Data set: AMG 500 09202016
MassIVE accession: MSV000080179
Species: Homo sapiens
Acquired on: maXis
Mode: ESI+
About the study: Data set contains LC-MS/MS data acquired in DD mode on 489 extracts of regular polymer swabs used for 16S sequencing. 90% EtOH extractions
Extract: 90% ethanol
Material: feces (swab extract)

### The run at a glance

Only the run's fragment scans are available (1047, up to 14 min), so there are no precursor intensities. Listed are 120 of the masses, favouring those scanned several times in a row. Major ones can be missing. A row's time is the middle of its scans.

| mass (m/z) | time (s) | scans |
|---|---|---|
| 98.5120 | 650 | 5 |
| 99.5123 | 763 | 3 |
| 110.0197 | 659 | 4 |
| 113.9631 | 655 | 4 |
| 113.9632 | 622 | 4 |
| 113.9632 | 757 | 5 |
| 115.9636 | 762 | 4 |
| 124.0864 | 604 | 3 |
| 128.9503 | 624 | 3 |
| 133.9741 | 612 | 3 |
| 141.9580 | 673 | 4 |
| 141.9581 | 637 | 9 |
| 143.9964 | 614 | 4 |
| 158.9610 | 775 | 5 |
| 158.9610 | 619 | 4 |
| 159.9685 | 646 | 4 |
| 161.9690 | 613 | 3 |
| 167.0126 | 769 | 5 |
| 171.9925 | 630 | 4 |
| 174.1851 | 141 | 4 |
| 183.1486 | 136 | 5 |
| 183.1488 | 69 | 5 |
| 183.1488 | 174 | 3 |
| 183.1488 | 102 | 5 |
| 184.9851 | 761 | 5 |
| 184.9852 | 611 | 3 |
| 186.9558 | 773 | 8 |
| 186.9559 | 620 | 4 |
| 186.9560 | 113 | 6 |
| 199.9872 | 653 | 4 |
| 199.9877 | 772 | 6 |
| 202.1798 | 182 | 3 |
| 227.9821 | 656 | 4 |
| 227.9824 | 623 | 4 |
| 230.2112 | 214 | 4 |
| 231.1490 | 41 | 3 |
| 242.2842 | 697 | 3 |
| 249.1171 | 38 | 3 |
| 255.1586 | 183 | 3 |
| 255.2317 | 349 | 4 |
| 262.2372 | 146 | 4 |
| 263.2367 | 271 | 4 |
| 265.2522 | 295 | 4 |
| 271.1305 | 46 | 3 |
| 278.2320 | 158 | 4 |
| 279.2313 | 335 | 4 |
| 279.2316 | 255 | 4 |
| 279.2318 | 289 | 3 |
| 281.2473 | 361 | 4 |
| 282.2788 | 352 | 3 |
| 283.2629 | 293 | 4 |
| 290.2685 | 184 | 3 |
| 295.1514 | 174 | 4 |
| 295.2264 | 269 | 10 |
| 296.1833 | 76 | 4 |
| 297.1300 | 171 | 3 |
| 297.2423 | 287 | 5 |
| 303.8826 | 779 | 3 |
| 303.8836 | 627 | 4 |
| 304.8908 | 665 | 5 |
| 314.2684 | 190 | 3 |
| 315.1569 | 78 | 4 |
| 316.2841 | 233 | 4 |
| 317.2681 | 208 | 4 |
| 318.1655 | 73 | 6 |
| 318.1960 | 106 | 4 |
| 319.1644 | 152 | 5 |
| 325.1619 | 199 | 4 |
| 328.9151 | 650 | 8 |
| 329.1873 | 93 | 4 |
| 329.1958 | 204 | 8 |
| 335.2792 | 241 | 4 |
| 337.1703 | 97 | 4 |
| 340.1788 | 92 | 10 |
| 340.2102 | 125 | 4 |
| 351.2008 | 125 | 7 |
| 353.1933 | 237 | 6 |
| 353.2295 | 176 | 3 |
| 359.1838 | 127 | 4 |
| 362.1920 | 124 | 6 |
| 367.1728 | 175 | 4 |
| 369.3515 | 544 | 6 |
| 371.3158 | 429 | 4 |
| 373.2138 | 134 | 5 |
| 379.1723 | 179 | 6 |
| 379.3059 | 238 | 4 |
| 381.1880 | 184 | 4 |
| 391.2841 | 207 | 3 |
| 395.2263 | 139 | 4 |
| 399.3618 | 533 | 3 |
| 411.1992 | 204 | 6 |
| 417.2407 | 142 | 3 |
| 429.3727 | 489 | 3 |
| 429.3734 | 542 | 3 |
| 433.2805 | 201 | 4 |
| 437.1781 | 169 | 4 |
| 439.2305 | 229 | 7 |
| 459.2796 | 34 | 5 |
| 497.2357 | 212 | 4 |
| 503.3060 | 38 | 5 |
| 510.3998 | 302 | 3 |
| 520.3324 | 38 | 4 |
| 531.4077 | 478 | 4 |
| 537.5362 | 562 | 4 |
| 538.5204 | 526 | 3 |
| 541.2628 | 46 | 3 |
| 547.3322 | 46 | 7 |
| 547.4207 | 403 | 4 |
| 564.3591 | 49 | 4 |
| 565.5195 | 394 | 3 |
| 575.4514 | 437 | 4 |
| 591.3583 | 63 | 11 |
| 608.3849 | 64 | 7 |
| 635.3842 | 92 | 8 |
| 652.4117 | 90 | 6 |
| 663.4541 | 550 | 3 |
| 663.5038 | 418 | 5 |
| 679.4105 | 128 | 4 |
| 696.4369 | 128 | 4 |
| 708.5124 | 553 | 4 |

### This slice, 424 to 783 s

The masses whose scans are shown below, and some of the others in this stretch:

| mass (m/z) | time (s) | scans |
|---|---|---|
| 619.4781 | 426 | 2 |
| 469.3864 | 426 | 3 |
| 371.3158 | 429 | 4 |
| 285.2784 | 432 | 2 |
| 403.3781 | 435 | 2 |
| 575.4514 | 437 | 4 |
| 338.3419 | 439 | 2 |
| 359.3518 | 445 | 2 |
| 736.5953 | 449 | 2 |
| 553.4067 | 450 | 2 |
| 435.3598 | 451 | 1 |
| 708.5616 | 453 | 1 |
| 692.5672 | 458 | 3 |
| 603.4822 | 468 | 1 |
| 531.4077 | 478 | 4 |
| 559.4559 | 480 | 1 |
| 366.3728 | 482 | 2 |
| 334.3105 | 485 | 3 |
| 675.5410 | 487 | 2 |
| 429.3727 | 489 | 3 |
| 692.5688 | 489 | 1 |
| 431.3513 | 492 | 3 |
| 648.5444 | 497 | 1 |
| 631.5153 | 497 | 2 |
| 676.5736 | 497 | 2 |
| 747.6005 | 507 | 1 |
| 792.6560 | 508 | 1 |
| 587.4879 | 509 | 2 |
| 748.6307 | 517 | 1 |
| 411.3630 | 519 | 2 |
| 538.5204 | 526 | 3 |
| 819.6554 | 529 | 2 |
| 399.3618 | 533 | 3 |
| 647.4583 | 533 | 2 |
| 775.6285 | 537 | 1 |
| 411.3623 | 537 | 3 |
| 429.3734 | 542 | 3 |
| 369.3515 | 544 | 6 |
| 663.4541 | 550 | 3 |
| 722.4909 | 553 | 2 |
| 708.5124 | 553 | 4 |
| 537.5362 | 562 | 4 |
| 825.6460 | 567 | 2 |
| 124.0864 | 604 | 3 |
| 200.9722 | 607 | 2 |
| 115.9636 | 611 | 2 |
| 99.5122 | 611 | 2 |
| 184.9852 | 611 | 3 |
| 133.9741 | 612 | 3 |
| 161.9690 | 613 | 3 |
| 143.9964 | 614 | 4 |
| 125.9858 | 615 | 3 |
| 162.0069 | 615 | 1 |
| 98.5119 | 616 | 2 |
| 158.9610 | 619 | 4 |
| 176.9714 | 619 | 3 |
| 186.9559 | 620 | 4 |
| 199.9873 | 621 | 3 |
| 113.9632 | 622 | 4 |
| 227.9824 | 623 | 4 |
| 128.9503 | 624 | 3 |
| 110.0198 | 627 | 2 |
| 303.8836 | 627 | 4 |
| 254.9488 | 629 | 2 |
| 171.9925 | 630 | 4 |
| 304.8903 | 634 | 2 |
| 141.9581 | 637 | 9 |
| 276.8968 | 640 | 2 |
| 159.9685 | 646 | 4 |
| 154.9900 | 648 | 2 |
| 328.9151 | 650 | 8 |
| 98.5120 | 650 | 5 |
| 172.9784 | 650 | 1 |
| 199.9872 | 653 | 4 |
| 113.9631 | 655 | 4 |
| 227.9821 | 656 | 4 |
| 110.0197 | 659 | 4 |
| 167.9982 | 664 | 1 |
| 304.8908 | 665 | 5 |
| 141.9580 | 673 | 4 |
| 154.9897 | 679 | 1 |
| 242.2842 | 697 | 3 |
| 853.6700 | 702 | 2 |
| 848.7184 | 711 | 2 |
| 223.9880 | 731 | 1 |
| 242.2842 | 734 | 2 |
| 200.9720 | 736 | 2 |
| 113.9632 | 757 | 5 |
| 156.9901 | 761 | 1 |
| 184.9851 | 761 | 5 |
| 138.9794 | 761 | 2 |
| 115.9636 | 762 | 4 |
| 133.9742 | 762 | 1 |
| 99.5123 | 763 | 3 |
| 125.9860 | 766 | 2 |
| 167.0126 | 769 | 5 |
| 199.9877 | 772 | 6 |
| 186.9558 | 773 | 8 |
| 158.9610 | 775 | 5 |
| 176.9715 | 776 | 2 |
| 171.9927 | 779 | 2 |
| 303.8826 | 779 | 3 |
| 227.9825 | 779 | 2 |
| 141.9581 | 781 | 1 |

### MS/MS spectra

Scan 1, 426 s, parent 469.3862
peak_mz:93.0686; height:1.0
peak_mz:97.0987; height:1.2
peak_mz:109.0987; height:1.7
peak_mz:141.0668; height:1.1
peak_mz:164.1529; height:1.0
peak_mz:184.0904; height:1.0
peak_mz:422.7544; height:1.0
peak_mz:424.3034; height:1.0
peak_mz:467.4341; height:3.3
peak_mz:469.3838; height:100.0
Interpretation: Ion formula C26H54NaO5+; adduct and structure open. Another ion of the same compound would help confirm this.

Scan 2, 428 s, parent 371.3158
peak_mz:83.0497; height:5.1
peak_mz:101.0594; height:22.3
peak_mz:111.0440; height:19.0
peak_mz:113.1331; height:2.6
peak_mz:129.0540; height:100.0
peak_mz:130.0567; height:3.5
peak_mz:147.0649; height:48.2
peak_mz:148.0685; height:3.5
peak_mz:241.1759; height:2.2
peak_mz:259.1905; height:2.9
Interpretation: Neutral formula C22H42O4 ([M+H]+); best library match Di(2-ethylhexyl) adipate, SMILES CCCCC(CC)COC(=O)CCCCC(=O)OCC(CC)CCCC. Compound class: Lipids and lipid-like molecules / Fatty Acyls.
Peak assignments:
m/z 147.0649 C6H11O4+
m/z 129.0540 C6H9O3+
m/z 111.0440 C6H7O2+
m/z 101.0594 C5H9O2+

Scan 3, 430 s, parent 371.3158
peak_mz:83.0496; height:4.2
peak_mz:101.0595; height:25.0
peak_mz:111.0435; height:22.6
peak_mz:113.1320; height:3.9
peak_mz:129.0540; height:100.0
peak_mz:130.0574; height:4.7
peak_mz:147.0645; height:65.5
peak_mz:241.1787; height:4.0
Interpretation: [M+H]+ of Di(2-ethylhexyl) adipate (C22H42O4); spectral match. CCCCC(CC)COC(=O)CCCCC(=O)OCC(CC)CCCC. Class: Lipids and lipid-like molecules > Fatty Acyls.
Peak assignments:
m/z 241.1787 C14H25O3+ from *C(=O)CCCCC(=O)OCC(CC)CCCC
m/z 147.0645 C6H11O4+
m/z 129.0540 C6H9O3+
m/z 111.0435 C6H7O2+
m/z 101.0595 C5H9O2+

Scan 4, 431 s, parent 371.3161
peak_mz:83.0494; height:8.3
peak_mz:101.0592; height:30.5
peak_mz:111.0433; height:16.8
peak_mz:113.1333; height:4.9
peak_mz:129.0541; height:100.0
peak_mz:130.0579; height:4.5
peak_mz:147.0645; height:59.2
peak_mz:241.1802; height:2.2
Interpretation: Putatively Di(2-ethylhexyl) adipate (C22H42O4, [M+H]+): C(OC(=O)CCCCC(=O)OCC(CC)CCCC)C(CC)CCCC. (Lipids and lipid-like molecules / Fatty Acyls).
Peak assignments:
m/z 147.0645 C6H11O4+
m/z 129.0541 C6H9O3+
m/z 111.0433 C6H7O2+
m/z 101.0592 C5H9O2+

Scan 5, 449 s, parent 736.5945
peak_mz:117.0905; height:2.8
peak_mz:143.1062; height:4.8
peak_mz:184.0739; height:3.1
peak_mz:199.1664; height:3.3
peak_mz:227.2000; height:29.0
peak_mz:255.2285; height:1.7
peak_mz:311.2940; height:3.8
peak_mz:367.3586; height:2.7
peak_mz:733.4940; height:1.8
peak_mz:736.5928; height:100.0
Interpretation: Low-mass fragments fit 143.1062 C8H15O2+, 117.0905 C6H13O2+.

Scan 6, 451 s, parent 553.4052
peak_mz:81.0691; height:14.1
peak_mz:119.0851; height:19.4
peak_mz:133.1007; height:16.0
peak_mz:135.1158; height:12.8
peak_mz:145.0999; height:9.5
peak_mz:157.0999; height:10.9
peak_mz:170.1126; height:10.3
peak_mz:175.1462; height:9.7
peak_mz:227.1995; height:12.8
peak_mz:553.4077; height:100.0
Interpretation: Low-mass fragments fit 135.1158 C10H15+, 133.1007 C10H13+, 119.0851 C9H11+, 81.0691 C6H9+.

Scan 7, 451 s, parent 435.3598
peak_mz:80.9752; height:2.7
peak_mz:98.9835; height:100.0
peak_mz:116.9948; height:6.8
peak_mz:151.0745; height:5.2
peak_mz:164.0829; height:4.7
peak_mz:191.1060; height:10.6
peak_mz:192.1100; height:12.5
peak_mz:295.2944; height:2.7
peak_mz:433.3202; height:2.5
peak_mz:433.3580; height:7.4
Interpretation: [M+H]+ of C24H51O4P; best candidate, uncertain: Tris(2-ethylhexyl)phosphate, CCCCC(CC)COP(=O)(OCC(CC)CCCC)OCC(CC)CCCC. Estimated probability 0.58. Likely class: Organic phosphoric acids and derivatives.
Peak assignments:
m/z 98.9835 H4O4P+
Ranked candidates for C24H51O4P [M+H]+:
Tris(2-ethylhexyl)phosphate, CCCCC(CC)COP(=O)(OCC(CC)CCCC)OCC(CC)CCCC (58%)
bis(2-ethylhexyl) octyl phosphate, CCCCCCCCOP(=O)(OCC(CC)CCCC)OCC(CC)CCCC (4%)
none of these (38%)

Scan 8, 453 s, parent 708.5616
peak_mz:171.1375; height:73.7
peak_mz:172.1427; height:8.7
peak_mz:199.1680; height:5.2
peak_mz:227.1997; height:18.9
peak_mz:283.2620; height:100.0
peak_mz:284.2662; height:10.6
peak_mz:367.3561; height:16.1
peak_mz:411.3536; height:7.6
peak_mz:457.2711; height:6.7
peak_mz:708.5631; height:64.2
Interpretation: Tentatively CCCCCCCCCCCC(=O)OCCOCCOCCOCCOCCOCCOCCOC(=O)CCCCCCCCCCC or a related isomer (C38H74O10, [M+NH4]+). This scan alone may not settle the call. Estimated probability 0.63.
Peak assignments:
m/z 708.5631 C38H78NO10+ precursor
m/z 367.3561 C24H47O2+
m/z 283.2620 C18H35O2+
m/z 227.1997 C14H27O2+
m/z 199.1680 C12H23O2+
m/z 171.1375 C10H19O2+

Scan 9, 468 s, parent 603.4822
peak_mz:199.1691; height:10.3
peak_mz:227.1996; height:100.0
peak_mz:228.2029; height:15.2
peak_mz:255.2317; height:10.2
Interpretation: Ion formula probably C34H67O8+. Another ion of the same compound would help confirm this. Estimated probability 0.82.
Peak assignments:
m/z 255.2317 C16H31O2+
m/z 227.1996 C14H27O2+
m/z 199.1691 C12H23O2+

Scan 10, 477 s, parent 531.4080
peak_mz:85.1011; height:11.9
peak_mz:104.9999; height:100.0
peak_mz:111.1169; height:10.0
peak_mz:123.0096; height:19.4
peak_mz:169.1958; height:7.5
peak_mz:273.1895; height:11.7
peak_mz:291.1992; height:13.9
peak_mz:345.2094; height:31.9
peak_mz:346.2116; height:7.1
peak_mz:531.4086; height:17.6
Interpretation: C30H58O5S, [M+H]+, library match (level 2). SMILES CCCCCCCCCCCCOC(=O)CCSCCC(=O)OCCCCCCC(O)CCCCC Chain, branch and double-bond positions are not determined. Belongs to Carboxylic acids and derivatives.
Peak assignments:
m/z 531.4086 C30H59O5S+ precursor
m/z 123.0096 C3H7O3S+
m/z 111.1169 C8H15+
m/z 104.9999 C3H5O2S+
m/z 85.1011 C6H13+

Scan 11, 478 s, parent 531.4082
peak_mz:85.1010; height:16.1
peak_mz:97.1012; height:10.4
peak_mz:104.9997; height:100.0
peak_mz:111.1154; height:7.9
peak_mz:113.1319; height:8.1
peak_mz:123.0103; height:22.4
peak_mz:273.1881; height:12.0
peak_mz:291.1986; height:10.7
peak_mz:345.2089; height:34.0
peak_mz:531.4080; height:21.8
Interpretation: C30H58O5S, [M+H]+, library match (level 2). SMILES CCCCCCCCCCCCOC(=O)CCSCCC(=O)OCCCCCCC(O)CCCCC Chain, branch and double-bond positions are not determined. (Carboxylic acids and derivatives).
Peak assignments:
m/z 531.4080 C30H59O5S+ precursor
m/z 345.2089 C18H33O4S+ loss of C12H26O
m/z 291.1986 C15H31O3S+
m/z 273.1881 C15H29O2S+
m/z 123.0103 C3H7O3S+
m/z 113.1319 C8H17+
m/z 111.1154 C8H15+
m/z 104.9997 C3H5O2S+
m/z 97.1012 C7H13+
m/z 85.1010 C6H13+

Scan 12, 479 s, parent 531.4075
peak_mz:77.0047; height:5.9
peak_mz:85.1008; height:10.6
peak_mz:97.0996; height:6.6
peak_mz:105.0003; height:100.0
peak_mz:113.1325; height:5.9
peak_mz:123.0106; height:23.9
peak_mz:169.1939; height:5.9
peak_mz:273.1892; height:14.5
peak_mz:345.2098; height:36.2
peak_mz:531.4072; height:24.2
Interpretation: C30H58O5S, [M+H]+, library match (level 2). SMILES CCCCCCCCCCCCOC(=O)CCSCCC(=O)OCCCCCCC(O)CCCCC The spectrum does not place double bonds or branches. Belongs to Organic acids and derivatives / Carboxylic acids and derivatives.
Peak assignments:
m/z 531.4072 C30H59O5S+ precursor
m/z 169.1939 C12H25+
m/z 123.0106 C3H7O3S+
m/z 113.1325 C8H17+
m/z 105.0003 C3H5O2S+
m/z 85.1008 C6H13+
m/z 77.0047 C2H5OS+

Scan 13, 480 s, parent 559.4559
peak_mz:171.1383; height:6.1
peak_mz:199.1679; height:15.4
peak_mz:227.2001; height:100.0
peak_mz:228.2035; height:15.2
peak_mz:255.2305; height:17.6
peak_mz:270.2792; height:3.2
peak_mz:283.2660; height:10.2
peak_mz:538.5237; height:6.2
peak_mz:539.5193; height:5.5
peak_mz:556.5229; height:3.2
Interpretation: Tentatively CCCCCCCCCCCC(=O)OCCOCCOCCOCCOC(=O)CCCCCCCCCCC or a related isomer (C32H62O7, [M+H]+). This scan alone may not settle the call. Estimated probability 0.62.
Peak assignments:
m/z 255.2305 C16H31O2+
m/z 227.2001 C14H27O2+
m/z 199.1679 C12H23O2+
m/z 171.1383 C10H19O2+

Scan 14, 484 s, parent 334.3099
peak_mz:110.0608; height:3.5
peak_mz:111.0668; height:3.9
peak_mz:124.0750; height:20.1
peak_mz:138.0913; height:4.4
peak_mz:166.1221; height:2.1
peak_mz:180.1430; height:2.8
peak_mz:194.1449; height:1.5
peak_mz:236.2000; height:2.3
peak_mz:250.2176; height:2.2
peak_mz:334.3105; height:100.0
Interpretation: Ion formula C22H40NO+; adduct and structure open. Estimated probability 0.99.
Peak assignments:
m/z 334.3105 C22H40NO+ precursor
m/z 236.2000 C15H26NO+ loss of C7H14
m/z 166.1221 C10H16NO+ loss of C12H24
m/z 138.0913 C8H12NO+ loss of C14H28
m/z 124.0750 C7H10NO+

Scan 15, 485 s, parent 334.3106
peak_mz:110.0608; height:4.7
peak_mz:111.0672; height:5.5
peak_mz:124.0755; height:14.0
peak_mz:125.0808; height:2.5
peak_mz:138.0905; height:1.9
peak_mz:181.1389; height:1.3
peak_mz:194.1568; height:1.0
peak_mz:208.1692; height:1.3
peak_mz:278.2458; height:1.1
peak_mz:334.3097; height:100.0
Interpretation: Ion formula C22H40NO+; adduct and structure open. This scan alone may not settle the call. Estimated probability 0.97.
Peak assignments:
m/z 334.3097 C22H40NO+ precursor
m/z 278.2458 C18H32NO+ loss of C4H8
m/z 208.1692 C13H22NO+ loss of C9H18
m/z 138.0905 C8H12NO+ loss of C14H28
m/z 124.0755 C7H10NO+

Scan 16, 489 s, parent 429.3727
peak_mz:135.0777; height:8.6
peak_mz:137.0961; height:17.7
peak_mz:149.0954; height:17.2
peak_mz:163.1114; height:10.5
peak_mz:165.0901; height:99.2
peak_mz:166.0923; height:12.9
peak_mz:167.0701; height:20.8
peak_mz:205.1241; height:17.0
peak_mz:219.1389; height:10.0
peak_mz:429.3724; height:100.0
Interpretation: Ion formula C29H49O2+; adduct and structure open. Estimated probability 0.98.
Peak assignments:
m/z 429.3724 C29H49O2+ precursor
m/z 165.0901 C10H13O2+
m/z 163.1114 C11H15O+
m/z 149.0954 C10H13O+
m/z 137.0961 C9H13O+

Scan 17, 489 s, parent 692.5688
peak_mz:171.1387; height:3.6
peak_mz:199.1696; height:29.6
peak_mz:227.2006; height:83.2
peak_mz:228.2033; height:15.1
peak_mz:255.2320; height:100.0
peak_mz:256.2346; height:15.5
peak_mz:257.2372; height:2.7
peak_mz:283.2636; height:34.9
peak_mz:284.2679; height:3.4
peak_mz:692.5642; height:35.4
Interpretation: Ion C38H78NO9+, likely [M+NH4]+ of C38H74O9; structure open.

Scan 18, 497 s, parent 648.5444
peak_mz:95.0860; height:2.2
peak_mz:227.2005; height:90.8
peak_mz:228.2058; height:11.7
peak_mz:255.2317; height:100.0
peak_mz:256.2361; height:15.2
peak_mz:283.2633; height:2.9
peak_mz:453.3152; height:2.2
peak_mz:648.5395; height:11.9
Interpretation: Tentative formulas, best first: C42H70N3O2+ 0.37.

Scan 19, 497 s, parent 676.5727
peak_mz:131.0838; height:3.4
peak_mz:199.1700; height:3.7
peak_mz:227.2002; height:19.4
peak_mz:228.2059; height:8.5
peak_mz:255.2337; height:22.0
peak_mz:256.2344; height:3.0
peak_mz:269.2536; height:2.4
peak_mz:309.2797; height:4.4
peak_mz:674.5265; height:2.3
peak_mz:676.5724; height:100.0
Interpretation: Ion formula probably C38H78NO8+. This scan alone may not settle the call.

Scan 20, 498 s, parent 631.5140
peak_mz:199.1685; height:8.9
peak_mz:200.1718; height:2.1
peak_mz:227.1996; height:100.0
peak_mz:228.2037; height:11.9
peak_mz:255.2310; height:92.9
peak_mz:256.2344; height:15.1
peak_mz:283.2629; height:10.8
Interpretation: Tentative formulas, best first: C36H71O8+ 0.86. Top candidate: [M+H]+ of C36H70O8. Assuming C36H71O8+: fragments: 283.2629 C18H35O2+, 255.2310 C16H31O2+, 227.1996 C14H27O2+, 199.1685 C12H23O2+.

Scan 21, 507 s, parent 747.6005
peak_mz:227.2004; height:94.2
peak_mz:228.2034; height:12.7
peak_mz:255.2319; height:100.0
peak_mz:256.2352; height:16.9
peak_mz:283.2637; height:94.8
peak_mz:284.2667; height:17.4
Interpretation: Ion formula probably C42H83O10+.

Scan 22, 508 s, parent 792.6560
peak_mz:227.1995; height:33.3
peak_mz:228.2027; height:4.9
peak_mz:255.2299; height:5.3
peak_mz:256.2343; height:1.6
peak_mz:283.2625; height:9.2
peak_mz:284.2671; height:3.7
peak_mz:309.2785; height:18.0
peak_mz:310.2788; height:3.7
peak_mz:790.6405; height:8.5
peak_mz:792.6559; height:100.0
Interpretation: Ion formula probably C44H90NO10+. Estimated probability 0.59.
Peak assignments:
m/z 792.6559 C44H90NO10+ precursor
m/z 309.2785 C20H37O2+
m/z 283.2625 C18H35O2+
m/z 255.2299 C16H31O2+
m/z 227.1995 C14H27O2+
Ranked candidates for C44H86O10 [M+NH4]+:
CCCCCCCCCCCCCCCCCC(=O)OCCOCCOCCOCCOCCOCCOCCOC(=O)CCCCCCCCCCC (44%)
none of these (56%)

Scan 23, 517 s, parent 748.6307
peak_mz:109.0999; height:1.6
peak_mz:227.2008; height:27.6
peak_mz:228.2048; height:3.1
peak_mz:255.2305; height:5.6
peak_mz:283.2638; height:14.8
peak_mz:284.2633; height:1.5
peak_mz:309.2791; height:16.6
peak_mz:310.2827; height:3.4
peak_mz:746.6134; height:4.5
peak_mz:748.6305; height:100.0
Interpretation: Ion formula probably C42H86NO9+.

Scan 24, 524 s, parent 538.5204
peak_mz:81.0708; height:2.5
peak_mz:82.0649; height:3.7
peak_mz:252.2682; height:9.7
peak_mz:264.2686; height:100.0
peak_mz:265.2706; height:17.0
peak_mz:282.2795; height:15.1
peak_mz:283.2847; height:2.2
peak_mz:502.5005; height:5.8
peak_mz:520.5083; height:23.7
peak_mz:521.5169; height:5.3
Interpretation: ceramide; Cer 18:1;O2/16:0; C34H67NO3; [M+H]+.
Peak assignments:
m/z 520.5083 C34H66NO2+ loss of H2O
m/z 252.2682 C17H34N+

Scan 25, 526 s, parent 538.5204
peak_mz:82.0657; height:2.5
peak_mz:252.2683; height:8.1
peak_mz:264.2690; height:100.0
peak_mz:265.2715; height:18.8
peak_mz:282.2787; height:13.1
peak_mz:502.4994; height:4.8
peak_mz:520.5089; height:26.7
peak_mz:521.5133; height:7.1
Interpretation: Lipid: Cer 18:1;O2/16:0 (C34H67NO3, [M+H]+). Double-bond positions are not determined.
Peak assignments:
m/z 282.2787 C18H36NO+
m/z 252.2683 C17H34N+

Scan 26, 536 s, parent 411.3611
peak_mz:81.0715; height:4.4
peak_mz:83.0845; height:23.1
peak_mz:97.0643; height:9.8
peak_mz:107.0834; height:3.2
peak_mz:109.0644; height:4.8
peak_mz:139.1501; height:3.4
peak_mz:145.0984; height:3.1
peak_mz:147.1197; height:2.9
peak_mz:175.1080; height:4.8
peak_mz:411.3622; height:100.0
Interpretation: Ion formula probably C29H47O+. Estimated probability 0.87. Likely class: Steroids and steroid derivatives.
Peak assignments:
m/z 411.3622 C29H47O+ precursor
m/z 109.0644 C7H9O+
m/z 97.0643 C6H9O+
m/z 83.0845 C6H11+
Ranked candidates for C29H46O [M+H]+:
Stigmasta-4,22-dien-3-one, CCC(C=CC(C)C1CCC2C3CCC4=CC(=O)CCC4(C)C3CCC12C)C(C)C (34%)
CCC(C=CC(C)C1CCC2C3CC(=O)C4=CCCCC4(C)C3CCC12C)C(C)C (9%)
Stigmasta-4,6-dien-3-one, CCC(CCC(C)C1CCC2C3C=CC4=CC(=O)CCC4(C)C3CCC12C)C(C)C (8%)
CC(C)=C(C)CCC(C)C1CCC2C3C(C)CC4=CC(=O)CCC4(C)C3CCC12C (7%)
C#CC(CCC(C)C1CCC2C3CC=C4CC(O)CCC4(C)C3CCC12C)C(C)C (3%)
none of these (39%)

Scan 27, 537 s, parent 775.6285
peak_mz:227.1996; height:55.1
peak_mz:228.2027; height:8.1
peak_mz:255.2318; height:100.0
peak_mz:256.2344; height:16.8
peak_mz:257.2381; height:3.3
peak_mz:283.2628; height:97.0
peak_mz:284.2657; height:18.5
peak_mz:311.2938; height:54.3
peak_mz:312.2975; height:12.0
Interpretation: Ion formula probably C44H87O10+. Another ion of the same compound would help confirm this. Estimated probability 0.67.
Peak assignments:
m/z 311.2938 C20H39O2+
m/z 283.2628 C18H35O2+
m/z 255.2318 C16H31O2+
m/z 227.1996 C14H27O2+

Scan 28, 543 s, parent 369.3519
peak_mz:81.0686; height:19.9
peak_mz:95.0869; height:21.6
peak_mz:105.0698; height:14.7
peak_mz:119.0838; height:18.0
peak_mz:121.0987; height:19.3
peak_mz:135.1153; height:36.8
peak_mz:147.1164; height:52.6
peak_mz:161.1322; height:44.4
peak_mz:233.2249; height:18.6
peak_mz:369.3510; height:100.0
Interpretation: Ion formula C27H45+; adduct and structure open. Estimated probability 0.98. Likely class: Steroids and steroid derivatives.
Peak assignments:
m/z 369.3510 C27H45+ precursor
m/z 233.2249 C17H29+ loss of C10H16
m/z 161.1322 C12H17+
m/z 147.1164 C11H15+
m/z 105.0698 C8H9+
m/z 81.0686 C6H9+
Ranked candidates:
Cholesterol, CC(C)CCCC(C)C1CCC2C3CC=C4CC(O)CCC4(C)C3CCC12C as [M+H-H2O]+ (18%)
CC(C)CCCC(C)C1CCC2C3C=CC4=CCCCC4(C)C3CCC12C as [M+H]+ (13%)
Cholesta-3,5-diene, CC(C)CCCC(C)C1CCC2C3CC=C4C=CCCC4(C)C3CCC12C as [M+H]+ (9%)
CC(C)CCCC(C)C1CCC2(C)C1CCC1C2CC=C2CC(O)CCC21C as [M+H-H2O]+ (4%)
none of these (56%)

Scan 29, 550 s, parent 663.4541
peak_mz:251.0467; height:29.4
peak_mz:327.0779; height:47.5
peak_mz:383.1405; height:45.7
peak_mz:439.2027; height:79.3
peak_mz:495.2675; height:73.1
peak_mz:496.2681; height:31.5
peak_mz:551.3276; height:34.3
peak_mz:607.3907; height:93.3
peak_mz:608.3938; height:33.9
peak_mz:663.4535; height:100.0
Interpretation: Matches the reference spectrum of Tris(2,4-di-tert-butylphenyl)phosphate. Formula C42H63O4P, ion [M+H]+, structure CC(C)(C)c1ccc(OP(=O)(Oc2ccc(C(C)(C)C)cc2C(C)(C)C)Oc2ccc(C(C)(C)C)cc2C(C)(C)C)c(C(C)(C)C)c1. Compound class: Organic acids and derivatives / Organic phosphoric acids and derivatives.
Peak assignments:
m/z 663.4535 C42H64O4P+ precursor
m/z 607.3907 C38H56O4P+ loss of C4H8
m/z 551.3276 C34H48O4P+ loss of C8H16
m/z 439.2027 C26H32O4P+
m/z 383.1405 C22H24O4P+
m/z 327.0779 C18H16O4P+

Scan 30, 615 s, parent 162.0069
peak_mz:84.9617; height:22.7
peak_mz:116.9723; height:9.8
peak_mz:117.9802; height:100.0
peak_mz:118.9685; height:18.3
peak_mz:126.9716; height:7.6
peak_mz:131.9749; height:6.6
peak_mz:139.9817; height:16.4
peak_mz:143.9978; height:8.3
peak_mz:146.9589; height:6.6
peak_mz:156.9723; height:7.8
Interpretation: Reads as inorganic or metal-containing ion. Estimated probability 0.65.

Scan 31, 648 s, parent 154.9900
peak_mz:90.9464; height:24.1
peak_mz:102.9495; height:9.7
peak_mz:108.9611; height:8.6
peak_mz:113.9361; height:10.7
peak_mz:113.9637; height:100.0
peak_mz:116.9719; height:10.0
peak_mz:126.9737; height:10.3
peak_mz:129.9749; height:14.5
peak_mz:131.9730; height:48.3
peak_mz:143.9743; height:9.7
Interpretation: Reads as inorganic or metal-containing ion. Estimated probability 0.80.

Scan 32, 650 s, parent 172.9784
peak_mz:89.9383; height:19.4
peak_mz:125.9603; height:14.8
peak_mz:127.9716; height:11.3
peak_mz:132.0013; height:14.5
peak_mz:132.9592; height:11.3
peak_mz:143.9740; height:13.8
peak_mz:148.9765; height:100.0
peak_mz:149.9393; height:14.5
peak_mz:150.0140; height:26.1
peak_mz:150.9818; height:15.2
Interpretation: Reads as inorganic or metal-containing ion. Estimated probability 0.65.

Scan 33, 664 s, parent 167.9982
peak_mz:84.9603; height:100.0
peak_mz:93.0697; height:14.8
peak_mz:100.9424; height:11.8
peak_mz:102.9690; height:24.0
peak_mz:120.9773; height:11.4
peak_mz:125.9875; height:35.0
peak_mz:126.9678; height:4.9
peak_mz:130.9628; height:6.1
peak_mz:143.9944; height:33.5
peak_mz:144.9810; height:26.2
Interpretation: Reads as inorganic or metal-containing ion. Estimated probability 0.80.

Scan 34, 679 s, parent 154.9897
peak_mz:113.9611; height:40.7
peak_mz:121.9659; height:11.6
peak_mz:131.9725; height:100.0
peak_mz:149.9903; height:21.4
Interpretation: Reads as inorganic or metal-containing ion. Estimated probability 0.65.

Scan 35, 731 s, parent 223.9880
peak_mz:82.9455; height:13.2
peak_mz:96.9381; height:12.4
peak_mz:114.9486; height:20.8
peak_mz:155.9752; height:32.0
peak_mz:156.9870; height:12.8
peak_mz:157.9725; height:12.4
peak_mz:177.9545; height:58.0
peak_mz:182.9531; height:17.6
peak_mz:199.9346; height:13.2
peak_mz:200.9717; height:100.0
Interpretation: Reads as inorganic or metal-containing ion. Estimated probability 0.80.

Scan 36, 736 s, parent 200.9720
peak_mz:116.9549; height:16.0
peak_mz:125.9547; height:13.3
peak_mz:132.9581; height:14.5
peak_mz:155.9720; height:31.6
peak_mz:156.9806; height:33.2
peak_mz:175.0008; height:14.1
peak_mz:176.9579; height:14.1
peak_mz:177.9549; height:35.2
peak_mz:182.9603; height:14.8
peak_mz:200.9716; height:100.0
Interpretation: Reads as inorganic or metal-containing ion. Estimated probability 0.65.

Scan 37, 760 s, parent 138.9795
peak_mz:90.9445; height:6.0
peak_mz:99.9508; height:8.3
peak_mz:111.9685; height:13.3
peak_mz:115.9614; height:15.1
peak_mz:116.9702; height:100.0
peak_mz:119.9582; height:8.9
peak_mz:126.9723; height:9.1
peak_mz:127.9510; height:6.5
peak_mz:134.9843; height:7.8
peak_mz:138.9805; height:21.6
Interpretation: Reads as inorganic or metal-containing ion. Estimated probability 0.80.

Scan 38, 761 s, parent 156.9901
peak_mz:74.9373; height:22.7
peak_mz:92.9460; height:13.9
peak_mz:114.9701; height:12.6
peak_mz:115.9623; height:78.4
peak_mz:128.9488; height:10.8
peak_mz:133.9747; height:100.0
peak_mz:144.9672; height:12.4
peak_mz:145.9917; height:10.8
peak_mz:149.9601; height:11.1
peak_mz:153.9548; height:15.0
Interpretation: Reads as inorganic or metal-containing ion. Estimated probability 0.80.

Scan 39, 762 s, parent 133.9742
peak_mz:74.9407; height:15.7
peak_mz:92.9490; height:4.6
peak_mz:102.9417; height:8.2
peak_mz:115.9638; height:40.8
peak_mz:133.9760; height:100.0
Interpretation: Reads as inorganic or metal-containing ion. Estimated probability 0.65.

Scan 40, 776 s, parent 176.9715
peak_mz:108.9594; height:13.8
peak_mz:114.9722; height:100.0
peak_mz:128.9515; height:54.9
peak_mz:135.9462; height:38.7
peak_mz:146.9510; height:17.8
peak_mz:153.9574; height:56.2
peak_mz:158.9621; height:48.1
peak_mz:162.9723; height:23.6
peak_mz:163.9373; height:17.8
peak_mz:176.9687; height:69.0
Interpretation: Probably not a sample metabolite as such: iron adduct ion, FeC3H7NO4+. Estimated probability 0.84.

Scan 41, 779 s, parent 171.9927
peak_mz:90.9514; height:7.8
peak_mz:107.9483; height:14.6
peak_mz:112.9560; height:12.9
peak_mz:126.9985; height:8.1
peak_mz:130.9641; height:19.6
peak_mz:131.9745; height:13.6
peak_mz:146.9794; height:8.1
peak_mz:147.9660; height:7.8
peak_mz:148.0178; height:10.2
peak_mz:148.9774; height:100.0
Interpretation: Reads as inorganic or metal-containing ion. Estimated probability 0.65.

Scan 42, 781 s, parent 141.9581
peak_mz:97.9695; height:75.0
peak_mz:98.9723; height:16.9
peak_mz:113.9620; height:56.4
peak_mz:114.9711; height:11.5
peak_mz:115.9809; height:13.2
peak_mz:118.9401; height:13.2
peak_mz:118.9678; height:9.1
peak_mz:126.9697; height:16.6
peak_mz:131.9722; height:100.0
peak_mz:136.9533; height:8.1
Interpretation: Reads as inorganic or metal-containing ion. Estimated probability 0.80.

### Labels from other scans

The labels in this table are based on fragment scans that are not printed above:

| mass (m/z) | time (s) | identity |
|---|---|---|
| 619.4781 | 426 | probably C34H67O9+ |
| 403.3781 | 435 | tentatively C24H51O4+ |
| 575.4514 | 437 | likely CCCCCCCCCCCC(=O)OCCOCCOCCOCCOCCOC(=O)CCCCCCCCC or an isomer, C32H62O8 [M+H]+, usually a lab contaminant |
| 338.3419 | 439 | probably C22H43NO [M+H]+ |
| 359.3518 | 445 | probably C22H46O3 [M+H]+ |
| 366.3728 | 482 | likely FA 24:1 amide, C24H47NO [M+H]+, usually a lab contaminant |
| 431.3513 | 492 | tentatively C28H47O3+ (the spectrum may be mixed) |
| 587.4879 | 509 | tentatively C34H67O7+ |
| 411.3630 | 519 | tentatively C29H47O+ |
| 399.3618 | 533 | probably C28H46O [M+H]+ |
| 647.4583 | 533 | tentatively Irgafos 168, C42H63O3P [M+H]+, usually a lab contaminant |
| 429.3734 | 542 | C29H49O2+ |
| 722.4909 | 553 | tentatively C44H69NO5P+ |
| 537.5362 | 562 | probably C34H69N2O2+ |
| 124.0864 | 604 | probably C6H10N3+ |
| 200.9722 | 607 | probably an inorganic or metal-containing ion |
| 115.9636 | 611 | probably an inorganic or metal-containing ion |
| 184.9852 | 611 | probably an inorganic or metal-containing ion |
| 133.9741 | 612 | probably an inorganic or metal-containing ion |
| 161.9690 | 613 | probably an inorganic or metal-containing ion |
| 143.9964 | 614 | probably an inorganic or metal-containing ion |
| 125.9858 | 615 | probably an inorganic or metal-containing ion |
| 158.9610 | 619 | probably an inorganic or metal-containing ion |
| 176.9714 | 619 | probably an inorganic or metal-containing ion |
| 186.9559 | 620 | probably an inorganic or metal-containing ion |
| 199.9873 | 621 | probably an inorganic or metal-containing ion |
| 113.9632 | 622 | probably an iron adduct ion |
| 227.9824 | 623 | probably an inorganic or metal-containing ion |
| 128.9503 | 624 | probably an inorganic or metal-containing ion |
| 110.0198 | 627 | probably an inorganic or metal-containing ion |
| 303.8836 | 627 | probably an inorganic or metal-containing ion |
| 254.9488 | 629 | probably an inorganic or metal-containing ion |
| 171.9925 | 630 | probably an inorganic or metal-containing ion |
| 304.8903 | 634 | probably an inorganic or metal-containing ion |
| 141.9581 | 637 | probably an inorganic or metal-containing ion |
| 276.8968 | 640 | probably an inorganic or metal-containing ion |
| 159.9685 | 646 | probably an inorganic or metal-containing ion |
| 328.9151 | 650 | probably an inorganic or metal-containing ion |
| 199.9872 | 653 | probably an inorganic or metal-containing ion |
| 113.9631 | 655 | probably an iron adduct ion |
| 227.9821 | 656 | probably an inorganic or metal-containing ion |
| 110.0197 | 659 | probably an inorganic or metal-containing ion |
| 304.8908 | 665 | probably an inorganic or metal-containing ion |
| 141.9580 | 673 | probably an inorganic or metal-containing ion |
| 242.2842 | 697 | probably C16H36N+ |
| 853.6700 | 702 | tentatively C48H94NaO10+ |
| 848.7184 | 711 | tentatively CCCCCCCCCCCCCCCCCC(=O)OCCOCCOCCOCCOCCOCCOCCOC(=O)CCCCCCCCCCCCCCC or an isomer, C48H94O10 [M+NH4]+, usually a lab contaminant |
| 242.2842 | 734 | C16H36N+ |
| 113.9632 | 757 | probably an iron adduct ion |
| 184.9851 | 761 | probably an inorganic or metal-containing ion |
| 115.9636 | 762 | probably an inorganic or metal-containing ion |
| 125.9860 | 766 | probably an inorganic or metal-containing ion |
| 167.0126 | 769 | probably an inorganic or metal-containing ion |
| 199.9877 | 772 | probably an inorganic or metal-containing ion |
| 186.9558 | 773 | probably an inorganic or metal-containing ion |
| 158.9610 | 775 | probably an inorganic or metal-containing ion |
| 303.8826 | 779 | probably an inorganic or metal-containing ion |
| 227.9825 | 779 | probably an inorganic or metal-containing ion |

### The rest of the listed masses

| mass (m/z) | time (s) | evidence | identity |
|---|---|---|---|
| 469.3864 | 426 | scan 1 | probably C26H54NaO5+ |
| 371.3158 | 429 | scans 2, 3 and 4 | putatively Di(2-ethylhexyl) adipate, C22H42O4 [M+H]+, usually a lab contaminant |
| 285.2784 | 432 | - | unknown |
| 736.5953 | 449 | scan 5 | unknown |
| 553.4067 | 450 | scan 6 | unknown |
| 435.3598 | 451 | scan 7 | tentatively Tris(2-ethylhexyl)phosphate, C24H51O4P [M+H]+, usually a lab contaminant |
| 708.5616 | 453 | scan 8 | tentatively CCCCCCCCCCCC(=O)OCCOCCOCCOCCOCCOCCOCCOC(=O)CCCCCCCCCCC or an isomer, C38H74O10 [M+NH4]+, usually a lab contaminant |
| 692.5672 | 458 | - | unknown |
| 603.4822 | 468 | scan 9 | tentatively C34H67O8+ |
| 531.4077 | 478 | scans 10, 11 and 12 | putatively CCCCCCCCCCCCOC(=O)CCSCCC(=O)OCCCCCCC(O)CCCCC or an isomer, C30H58O5S [M+H]+, usually a lab contaminant |
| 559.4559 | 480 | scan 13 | tentatively CCCCCCCCCCCC(=O)OCCOCCOCCOCCOC(=O)CCCCCCCCCCC or an isomer, C32H62O7 [M+H]+, usually a lab contaminant |
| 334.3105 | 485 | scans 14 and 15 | C22H40NO+ |
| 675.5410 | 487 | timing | probably [M+H]+ of the molecule that gives 692.5688 (C38H74O9) |
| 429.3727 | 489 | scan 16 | C29H49O2+ |
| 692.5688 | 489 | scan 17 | probably C38H74O9 [M+NH4]+ |
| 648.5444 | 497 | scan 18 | unknown |
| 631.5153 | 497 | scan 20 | unknown |
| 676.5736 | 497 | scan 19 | tentatively C38H78NO8+ |
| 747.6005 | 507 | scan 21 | tentatively C42H83O10+ |
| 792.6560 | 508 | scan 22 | tentatively C44H90NO10+ |
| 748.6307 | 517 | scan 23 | tentatively C42H86NO9+ |
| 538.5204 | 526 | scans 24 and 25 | Cer 18:1;O2/16:0, C34H67NO3 [M+H]+ |
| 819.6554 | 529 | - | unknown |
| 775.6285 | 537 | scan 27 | tentatively C44H87O10+ |
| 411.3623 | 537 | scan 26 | tentatively C29H47O+ |
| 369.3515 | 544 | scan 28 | C27H45+ |
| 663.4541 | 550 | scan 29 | putatively Tris(2,4-di-tert-butylphenyl)phosphate, C42H63O4P [M+H]+, usually a lab contaminant |
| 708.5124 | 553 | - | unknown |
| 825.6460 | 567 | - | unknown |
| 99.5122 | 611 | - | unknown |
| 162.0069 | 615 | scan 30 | probably an inorganic or metal-containing ion |
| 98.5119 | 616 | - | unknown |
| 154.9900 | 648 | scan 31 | probably an inorganic or metal-containing ion |
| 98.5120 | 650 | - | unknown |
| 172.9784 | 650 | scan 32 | probably an inorganic or metal-containing ion |
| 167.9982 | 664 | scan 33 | probably an inorganic or metal-containing ion |
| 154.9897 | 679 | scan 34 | probably an inorganic or metal-containing ion |
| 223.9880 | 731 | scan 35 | probably an inorganic or metal-containing ion |
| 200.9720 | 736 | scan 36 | probably an inorganic or metal-containing ion |
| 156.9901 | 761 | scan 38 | probably an inorganic or metal-containing ion |
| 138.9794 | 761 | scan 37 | probably an inorganic or metal-containing ion |
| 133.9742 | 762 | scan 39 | probably an inorganic or metal-containing ion |
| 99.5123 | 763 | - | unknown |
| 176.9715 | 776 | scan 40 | probably an iron adduct ion |
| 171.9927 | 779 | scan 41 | probably an inorganic or metal-containing ion |
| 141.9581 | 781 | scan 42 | probably an inorganic or metal-containing ion |

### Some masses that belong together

- At 489 s, 2 masses probably come from one molecule, C38H74O9: 692.5688 [M+NH4]+ and 675.5410 [M+H]+.